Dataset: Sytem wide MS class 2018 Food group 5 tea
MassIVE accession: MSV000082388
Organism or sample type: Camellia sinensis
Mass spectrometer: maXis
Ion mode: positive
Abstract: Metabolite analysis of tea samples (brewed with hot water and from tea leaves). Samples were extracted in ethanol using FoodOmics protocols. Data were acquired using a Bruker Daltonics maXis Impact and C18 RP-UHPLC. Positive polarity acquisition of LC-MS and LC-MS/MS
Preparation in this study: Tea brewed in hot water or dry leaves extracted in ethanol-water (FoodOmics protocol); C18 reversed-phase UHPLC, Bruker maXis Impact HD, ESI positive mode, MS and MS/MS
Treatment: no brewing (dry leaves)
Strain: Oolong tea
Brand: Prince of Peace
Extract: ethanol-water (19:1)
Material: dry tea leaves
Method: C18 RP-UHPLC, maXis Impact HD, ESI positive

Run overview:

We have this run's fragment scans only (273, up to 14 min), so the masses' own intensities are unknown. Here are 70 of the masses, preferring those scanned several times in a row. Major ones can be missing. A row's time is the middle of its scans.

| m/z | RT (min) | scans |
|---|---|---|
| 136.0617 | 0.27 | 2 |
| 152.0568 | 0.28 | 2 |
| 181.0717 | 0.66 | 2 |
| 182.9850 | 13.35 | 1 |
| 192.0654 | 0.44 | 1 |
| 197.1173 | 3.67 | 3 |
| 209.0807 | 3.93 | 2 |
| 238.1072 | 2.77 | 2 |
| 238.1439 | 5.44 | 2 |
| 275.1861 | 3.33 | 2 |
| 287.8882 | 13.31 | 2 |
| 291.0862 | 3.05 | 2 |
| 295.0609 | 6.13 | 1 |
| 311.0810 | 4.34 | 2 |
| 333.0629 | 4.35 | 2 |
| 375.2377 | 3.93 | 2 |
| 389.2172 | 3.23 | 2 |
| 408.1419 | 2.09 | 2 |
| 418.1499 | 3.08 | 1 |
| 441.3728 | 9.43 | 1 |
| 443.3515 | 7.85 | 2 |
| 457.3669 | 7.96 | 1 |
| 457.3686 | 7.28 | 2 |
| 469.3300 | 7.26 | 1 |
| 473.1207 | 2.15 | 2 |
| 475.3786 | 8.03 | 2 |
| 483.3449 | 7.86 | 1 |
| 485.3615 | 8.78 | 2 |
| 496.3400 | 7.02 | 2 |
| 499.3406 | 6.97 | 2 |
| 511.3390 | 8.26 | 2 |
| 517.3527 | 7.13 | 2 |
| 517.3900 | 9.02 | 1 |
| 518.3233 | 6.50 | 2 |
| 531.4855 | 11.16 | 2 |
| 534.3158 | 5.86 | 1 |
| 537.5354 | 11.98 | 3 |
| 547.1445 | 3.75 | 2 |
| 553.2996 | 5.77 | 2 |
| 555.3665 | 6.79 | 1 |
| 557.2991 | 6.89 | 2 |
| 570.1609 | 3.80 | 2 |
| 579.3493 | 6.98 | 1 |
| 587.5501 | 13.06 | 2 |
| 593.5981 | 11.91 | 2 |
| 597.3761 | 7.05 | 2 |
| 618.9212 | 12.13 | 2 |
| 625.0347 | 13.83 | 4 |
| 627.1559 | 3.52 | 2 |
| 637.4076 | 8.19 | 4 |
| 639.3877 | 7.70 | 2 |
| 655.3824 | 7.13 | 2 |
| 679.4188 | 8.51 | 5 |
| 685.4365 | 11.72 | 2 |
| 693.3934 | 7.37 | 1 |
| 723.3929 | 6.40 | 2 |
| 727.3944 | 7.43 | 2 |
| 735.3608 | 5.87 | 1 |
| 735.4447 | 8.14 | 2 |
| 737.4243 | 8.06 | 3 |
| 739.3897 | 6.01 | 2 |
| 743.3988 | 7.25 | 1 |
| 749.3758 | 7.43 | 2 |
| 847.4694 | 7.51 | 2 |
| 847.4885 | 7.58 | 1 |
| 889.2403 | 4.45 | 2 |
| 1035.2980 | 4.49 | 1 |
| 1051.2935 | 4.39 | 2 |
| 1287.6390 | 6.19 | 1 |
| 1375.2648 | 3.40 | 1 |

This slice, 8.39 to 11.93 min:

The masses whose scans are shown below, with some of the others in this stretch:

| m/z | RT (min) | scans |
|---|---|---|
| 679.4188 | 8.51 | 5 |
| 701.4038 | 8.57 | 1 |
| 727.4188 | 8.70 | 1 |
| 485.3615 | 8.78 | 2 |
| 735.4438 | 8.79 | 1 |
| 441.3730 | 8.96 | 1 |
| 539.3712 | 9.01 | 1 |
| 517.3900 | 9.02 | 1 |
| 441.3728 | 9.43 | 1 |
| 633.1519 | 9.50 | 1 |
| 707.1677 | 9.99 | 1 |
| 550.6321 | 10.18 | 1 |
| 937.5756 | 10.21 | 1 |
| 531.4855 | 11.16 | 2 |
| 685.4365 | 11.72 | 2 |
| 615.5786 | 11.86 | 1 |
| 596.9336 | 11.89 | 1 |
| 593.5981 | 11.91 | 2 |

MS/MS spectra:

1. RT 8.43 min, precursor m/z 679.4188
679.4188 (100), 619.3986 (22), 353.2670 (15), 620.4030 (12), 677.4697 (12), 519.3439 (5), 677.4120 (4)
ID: Likely formula C39H60O8 ([M+Na]+, ion C39H60NaO8+). Confidence 0.93.
Fragment ions:
519.3439 C32H48NaO4+
620.4030 C37H57NaO6+•

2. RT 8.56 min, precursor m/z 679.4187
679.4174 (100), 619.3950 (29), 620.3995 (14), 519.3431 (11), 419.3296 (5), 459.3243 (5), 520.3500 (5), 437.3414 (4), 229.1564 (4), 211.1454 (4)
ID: Ion formula probably C39H60NaO8+. Confidence 0.73.
Fragment ions:
229.1564 C14H22NaO+
437.3414 C30H45O2+
519.3431 C32H48NaO4+
520.3500 C32H49NaO4+•
619.3950 C37H56NaO6+
679.4174 C39H60NaO8+ (precursor)

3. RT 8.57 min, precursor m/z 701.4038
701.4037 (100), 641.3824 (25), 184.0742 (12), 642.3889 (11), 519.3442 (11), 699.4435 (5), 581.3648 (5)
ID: Neutral losses: C2H4O2 to 641.3824. Ranked ion formulas (unconfirmed): C42H52F3N4O2+ 0.40.

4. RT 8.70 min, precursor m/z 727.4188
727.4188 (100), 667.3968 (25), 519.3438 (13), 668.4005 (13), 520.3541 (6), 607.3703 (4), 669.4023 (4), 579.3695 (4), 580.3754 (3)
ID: Likely formula C43H60O8 ([M+Na]+, ion C43H60NaO8+). Confidence 0.97. Class: Prenol lipids.
Fragment ions:
519.3438 C32H48NaO4+
520.3541 C34H48O4+•
579.3695 C36H51O6+
580.3754 C36H52O6+•
667.3968 C41H56NaO6+
727.4188 C43H60NaO8+ (precursor)
Candidates for C43H60O8 [M+Na]+, with the chance of each:
CC(=O)OC1CC(C2CCC34CC23CCC2C3(C)CCC(OC(=O)C=Cc5ccccc5)C(C)(C)C3CC(OC(C)=O)C24C)COC1C(C)(C)O, p=0.44
CC(=O)OC1OC(C(OC(C)=O)C(C)(C)O)CC1C1CCC23CC12CCC1C2(C)CCC(OC(=O)C=Cc4ccccc4)C(C)(C)C2CCC13C (in silico), p=0.04
none of these, p=0.52

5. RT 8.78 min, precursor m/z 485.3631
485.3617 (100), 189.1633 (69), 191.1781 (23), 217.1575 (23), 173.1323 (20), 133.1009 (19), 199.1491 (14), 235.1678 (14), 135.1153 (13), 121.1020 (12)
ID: The ion is C31H49O4+. Confidence 1.00. Class: Prenol lipids.
Fragment ions:
121.1020 C9H13+
133.1009 C10H13+
173.1323 C13H17+
189.1633 C14H21+
217.1575 C15H21O+
485.3617 C31H49O4+ (precursor)

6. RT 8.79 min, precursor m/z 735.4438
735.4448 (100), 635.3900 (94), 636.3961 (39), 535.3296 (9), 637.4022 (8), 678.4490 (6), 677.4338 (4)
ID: Likely formula C42H64O9 ([M+Na]+, ion C42H64NaO9+). Confidence 0.88.
Fragment ions:
635.3900 C37H56NaO7+
735.4448 C42H64NaO9+ (precursor)
Candidates for C42H64O9 [M+Na]+, with the chance of each:
C=CCCC(=O)OCC1(C)C(O)CCC2(C)C1CCC1(C)C2CC=C2C3CC(C)(C)C(OC(C)=O)C(O)C3(COC(=O)CCC=C)C(O)CC21C, p=0.21
CC=C(C)C(=O)OC1C(OC(=O)C(C)=CC)C2(CO)C(CC1(C)C)C1=CCC3C4(C)CCC(O)C(C)(C)C4CCC3(C)C1(C)C(O)C2OC(C)=O, p=0.10
none of these, p=0.69

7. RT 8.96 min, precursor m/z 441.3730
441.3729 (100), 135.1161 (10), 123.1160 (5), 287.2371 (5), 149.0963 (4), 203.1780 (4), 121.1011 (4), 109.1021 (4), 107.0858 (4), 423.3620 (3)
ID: The ion is C30H49O2+. Confidence 1.00. Class: Prenol lipids.
Fragment ions:
107.0858 C8H11+
121.1011 C9H13+
123.1160 C9H15+
135.1161 C10H15+
149.0963 C10H13O+
287.2371 C20H31O+
423.3620 C30H47O+
441.3729 C30H49O2+ (precursor)

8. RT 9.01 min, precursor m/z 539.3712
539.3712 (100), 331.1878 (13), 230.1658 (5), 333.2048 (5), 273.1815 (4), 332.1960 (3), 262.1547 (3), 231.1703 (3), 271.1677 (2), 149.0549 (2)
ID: The ion is C32H52NaO5+. This ion alone may not settle the call. Confidence 0.92.
Fragment ions:
230.1658 C16H22O+•
273.1815 C16H26NaO2+
331.1878 C18H28NaO4+
332.1960 C18H29NaO4+•
333.2048 C20H29O4+
539.3712 C32H52NaO5+ (precursor)

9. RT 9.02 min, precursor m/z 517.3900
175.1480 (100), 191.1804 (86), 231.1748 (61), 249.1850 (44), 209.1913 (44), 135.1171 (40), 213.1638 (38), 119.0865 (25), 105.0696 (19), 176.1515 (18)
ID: The ion is C32H53O5+. Confidence 0.94.
Fragment ions:
105.0696 C8H9+
135.1171 C10H15+
175.1480 C13H19+
213.1638 C16H21+
231.1748 C16H23O+
249.1850 C16H25O2+

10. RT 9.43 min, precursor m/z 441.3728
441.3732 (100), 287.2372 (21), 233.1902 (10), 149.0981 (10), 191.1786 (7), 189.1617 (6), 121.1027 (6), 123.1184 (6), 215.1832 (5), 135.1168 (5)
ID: Likely formula C30H48O2 ([M+H]+, ion C30H49O2+). This scan alone may not settle the call. Confidence 0.77.
Fragment ions:
135.1168 C10H15+
191.1786 C14H23+
233.1902 C16H25O+
287.2372 C20H31O+
441.3732 C30H49O2+ (precursor)
Candidates for C30H48O2 [M+H]+, with the chance of each:
11-oxo-alpha-amyrin, CC1CCC2(C)CCC3(C)C(=CC(=O)C4C5(C)CCC(O)C(C)(C)C5CCC43C)C2C1C, p=0.15
none of these, p=0.85

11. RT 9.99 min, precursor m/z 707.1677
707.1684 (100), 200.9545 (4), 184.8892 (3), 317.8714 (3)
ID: Reads as siloxane background ion. This scan alone may not settle the call. Confidence 0.93.

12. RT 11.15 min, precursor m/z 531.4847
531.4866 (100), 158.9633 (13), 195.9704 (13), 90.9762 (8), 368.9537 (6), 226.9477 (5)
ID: The ion is C32H64N2NaO2+. This ion alone may not settle the call.

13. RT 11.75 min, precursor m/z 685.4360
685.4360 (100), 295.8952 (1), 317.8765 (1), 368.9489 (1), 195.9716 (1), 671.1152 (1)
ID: The ion is C42H63NaO4P+. This ion alone may not settle the call.

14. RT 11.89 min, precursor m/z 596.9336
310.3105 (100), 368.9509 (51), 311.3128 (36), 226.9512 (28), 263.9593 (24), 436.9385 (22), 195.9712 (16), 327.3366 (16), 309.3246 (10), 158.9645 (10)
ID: Reads as inorganic or metal-containing ion. Confidence 0.80.

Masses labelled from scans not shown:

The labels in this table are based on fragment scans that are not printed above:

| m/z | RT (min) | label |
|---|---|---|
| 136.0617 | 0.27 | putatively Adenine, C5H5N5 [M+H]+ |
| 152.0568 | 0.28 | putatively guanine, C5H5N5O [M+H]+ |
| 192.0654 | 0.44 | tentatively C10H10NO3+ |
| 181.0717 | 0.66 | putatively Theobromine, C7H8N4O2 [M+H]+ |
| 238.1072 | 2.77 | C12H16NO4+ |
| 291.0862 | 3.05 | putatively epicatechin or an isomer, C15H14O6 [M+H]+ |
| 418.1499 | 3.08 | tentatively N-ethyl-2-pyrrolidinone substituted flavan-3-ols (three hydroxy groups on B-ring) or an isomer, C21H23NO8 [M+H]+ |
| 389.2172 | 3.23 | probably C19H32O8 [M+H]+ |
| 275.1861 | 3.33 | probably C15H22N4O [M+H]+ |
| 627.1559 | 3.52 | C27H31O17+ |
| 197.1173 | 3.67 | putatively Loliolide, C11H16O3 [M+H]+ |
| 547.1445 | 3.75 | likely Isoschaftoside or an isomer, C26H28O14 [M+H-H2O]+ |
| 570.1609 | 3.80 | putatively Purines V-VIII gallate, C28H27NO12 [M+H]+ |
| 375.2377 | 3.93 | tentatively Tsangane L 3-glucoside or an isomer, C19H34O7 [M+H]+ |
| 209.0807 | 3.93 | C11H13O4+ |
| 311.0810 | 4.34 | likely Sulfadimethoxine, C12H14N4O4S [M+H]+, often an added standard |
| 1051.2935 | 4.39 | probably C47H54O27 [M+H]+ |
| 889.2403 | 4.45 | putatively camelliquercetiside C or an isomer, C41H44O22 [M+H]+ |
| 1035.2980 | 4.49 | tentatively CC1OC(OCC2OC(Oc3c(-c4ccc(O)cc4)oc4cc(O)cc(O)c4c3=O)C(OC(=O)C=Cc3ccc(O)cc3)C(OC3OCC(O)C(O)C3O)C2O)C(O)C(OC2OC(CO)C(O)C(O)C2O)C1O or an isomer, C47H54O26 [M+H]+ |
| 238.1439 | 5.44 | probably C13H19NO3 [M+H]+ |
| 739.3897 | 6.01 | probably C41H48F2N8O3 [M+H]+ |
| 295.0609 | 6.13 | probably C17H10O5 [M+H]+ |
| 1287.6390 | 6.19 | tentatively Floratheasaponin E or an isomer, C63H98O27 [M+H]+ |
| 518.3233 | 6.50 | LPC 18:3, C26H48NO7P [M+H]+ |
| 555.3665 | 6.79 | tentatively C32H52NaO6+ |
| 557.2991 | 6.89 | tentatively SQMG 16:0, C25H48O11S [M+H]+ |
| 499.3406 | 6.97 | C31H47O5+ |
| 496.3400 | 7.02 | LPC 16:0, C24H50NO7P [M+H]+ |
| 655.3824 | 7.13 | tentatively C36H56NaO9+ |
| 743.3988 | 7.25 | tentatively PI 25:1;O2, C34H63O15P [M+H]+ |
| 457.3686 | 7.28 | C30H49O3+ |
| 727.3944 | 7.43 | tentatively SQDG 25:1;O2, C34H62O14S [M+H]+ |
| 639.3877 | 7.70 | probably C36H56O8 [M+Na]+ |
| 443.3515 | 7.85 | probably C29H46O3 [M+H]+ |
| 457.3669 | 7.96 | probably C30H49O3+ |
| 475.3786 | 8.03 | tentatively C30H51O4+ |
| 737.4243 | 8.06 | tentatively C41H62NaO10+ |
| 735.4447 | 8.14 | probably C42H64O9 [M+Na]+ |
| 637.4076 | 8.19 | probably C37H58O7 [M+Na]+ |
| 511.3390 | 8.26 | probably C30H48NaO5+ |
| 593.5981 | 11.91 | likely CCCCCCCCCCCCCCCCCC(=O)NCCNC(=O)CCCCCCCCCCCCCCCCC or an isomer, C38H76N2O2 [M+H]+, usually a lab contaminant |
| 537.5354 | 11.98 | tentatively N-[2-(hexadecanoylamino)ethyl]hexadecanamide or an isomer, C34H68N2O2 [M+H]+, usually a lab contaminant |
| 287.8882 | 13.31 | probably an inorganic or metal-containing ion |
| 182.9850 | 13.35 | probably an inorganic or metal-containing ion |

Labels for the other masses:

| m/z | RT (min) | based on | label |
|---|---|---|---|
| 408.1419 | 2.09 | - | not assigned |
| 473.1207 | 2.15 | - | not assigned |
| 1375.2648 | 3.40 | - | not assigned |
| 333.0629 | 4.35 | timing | probably [M+Na]+ of the molecule that gives 311.0810 (likely Sulfadimethoxine), often an added standard |
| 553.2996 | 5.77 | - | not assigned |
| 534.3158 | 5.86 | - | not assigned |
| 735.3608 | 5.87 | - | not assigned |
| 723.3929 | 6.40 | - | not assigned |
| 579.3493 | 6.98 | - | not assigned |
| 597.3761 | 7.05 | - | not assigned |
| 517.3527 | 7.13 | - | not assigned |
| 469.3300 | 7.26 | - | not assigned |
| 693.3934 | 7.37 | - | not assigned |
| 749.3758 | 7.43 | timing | probably [M+Na]+ of the molecule that gives 727.3944 (tentatively SQDG 25:1;O2) |
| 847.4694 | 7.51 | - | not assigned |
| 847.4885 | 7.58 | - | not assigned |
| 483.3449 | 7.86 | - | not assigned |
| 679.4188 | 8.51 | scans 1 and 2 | probably C39H60O8 [M+Na]+ |
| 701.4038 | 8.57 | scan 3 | not assigned |
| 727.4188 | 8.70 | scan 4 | probably C43H60O8 [M+Na]+ |
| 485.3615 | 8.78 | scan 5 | C31H49O4+ |
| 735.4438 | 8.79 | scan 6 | probably C42H64O9 [M+Na]+ |
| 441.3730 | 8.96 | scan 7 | C30H49O2+ |
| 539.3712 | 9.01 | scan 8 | probably C32H52NaO5+ |
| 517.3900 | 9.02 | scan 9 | C32H53O5+ |
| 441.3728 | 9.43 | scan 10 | probably C30H48O2 [M+H]+ |
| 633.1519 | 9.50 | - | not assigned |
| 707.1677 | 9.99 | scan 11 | probably a siloxane background ion |
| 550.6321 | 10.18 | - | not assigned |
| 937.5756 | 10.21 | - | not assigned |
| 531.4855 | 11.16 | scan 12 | probably C32H64N2NaO2+ |
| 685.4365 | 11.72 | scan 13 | probably C42H63NaO4P+ |
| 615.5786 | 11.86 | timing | probably [M+Na]+ of the molecule that gives 593.5981 (C38H76N2O2), usually a lab contaminant |
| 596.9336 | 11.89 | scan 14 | probably an inorganic or metal-containing ion |
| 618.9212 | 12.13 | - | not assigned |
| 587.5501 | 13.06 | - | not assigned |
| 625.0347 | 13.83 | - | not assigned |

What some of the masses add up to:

- At 4.34 min, 2 masses probably come from one molecule, likely Sulfadimethoxine (C12H14N4O4S), often an added standard: 311.0810 [M+H]+ and 333.0629 [M+Na]+.
- At 7.43 min, 2 masses probably come from one molecule, tentatively SQDG 25:1;O2 (C34H62O14S): 727.3944 [M+H]+ and 749.3758 [M+Na]+.
- At 11.91 min, 2 masses probably come from one molecule, likely CCCCCCCCCCCCCCCCCC(=O)NCCNC(=O)CCCCCCCCCCCCCCCCC or an isomer (C38H76N2O2), usually a lab contaminant: 593.5981 [M+H]+ and 615.5786 [M+Na]+.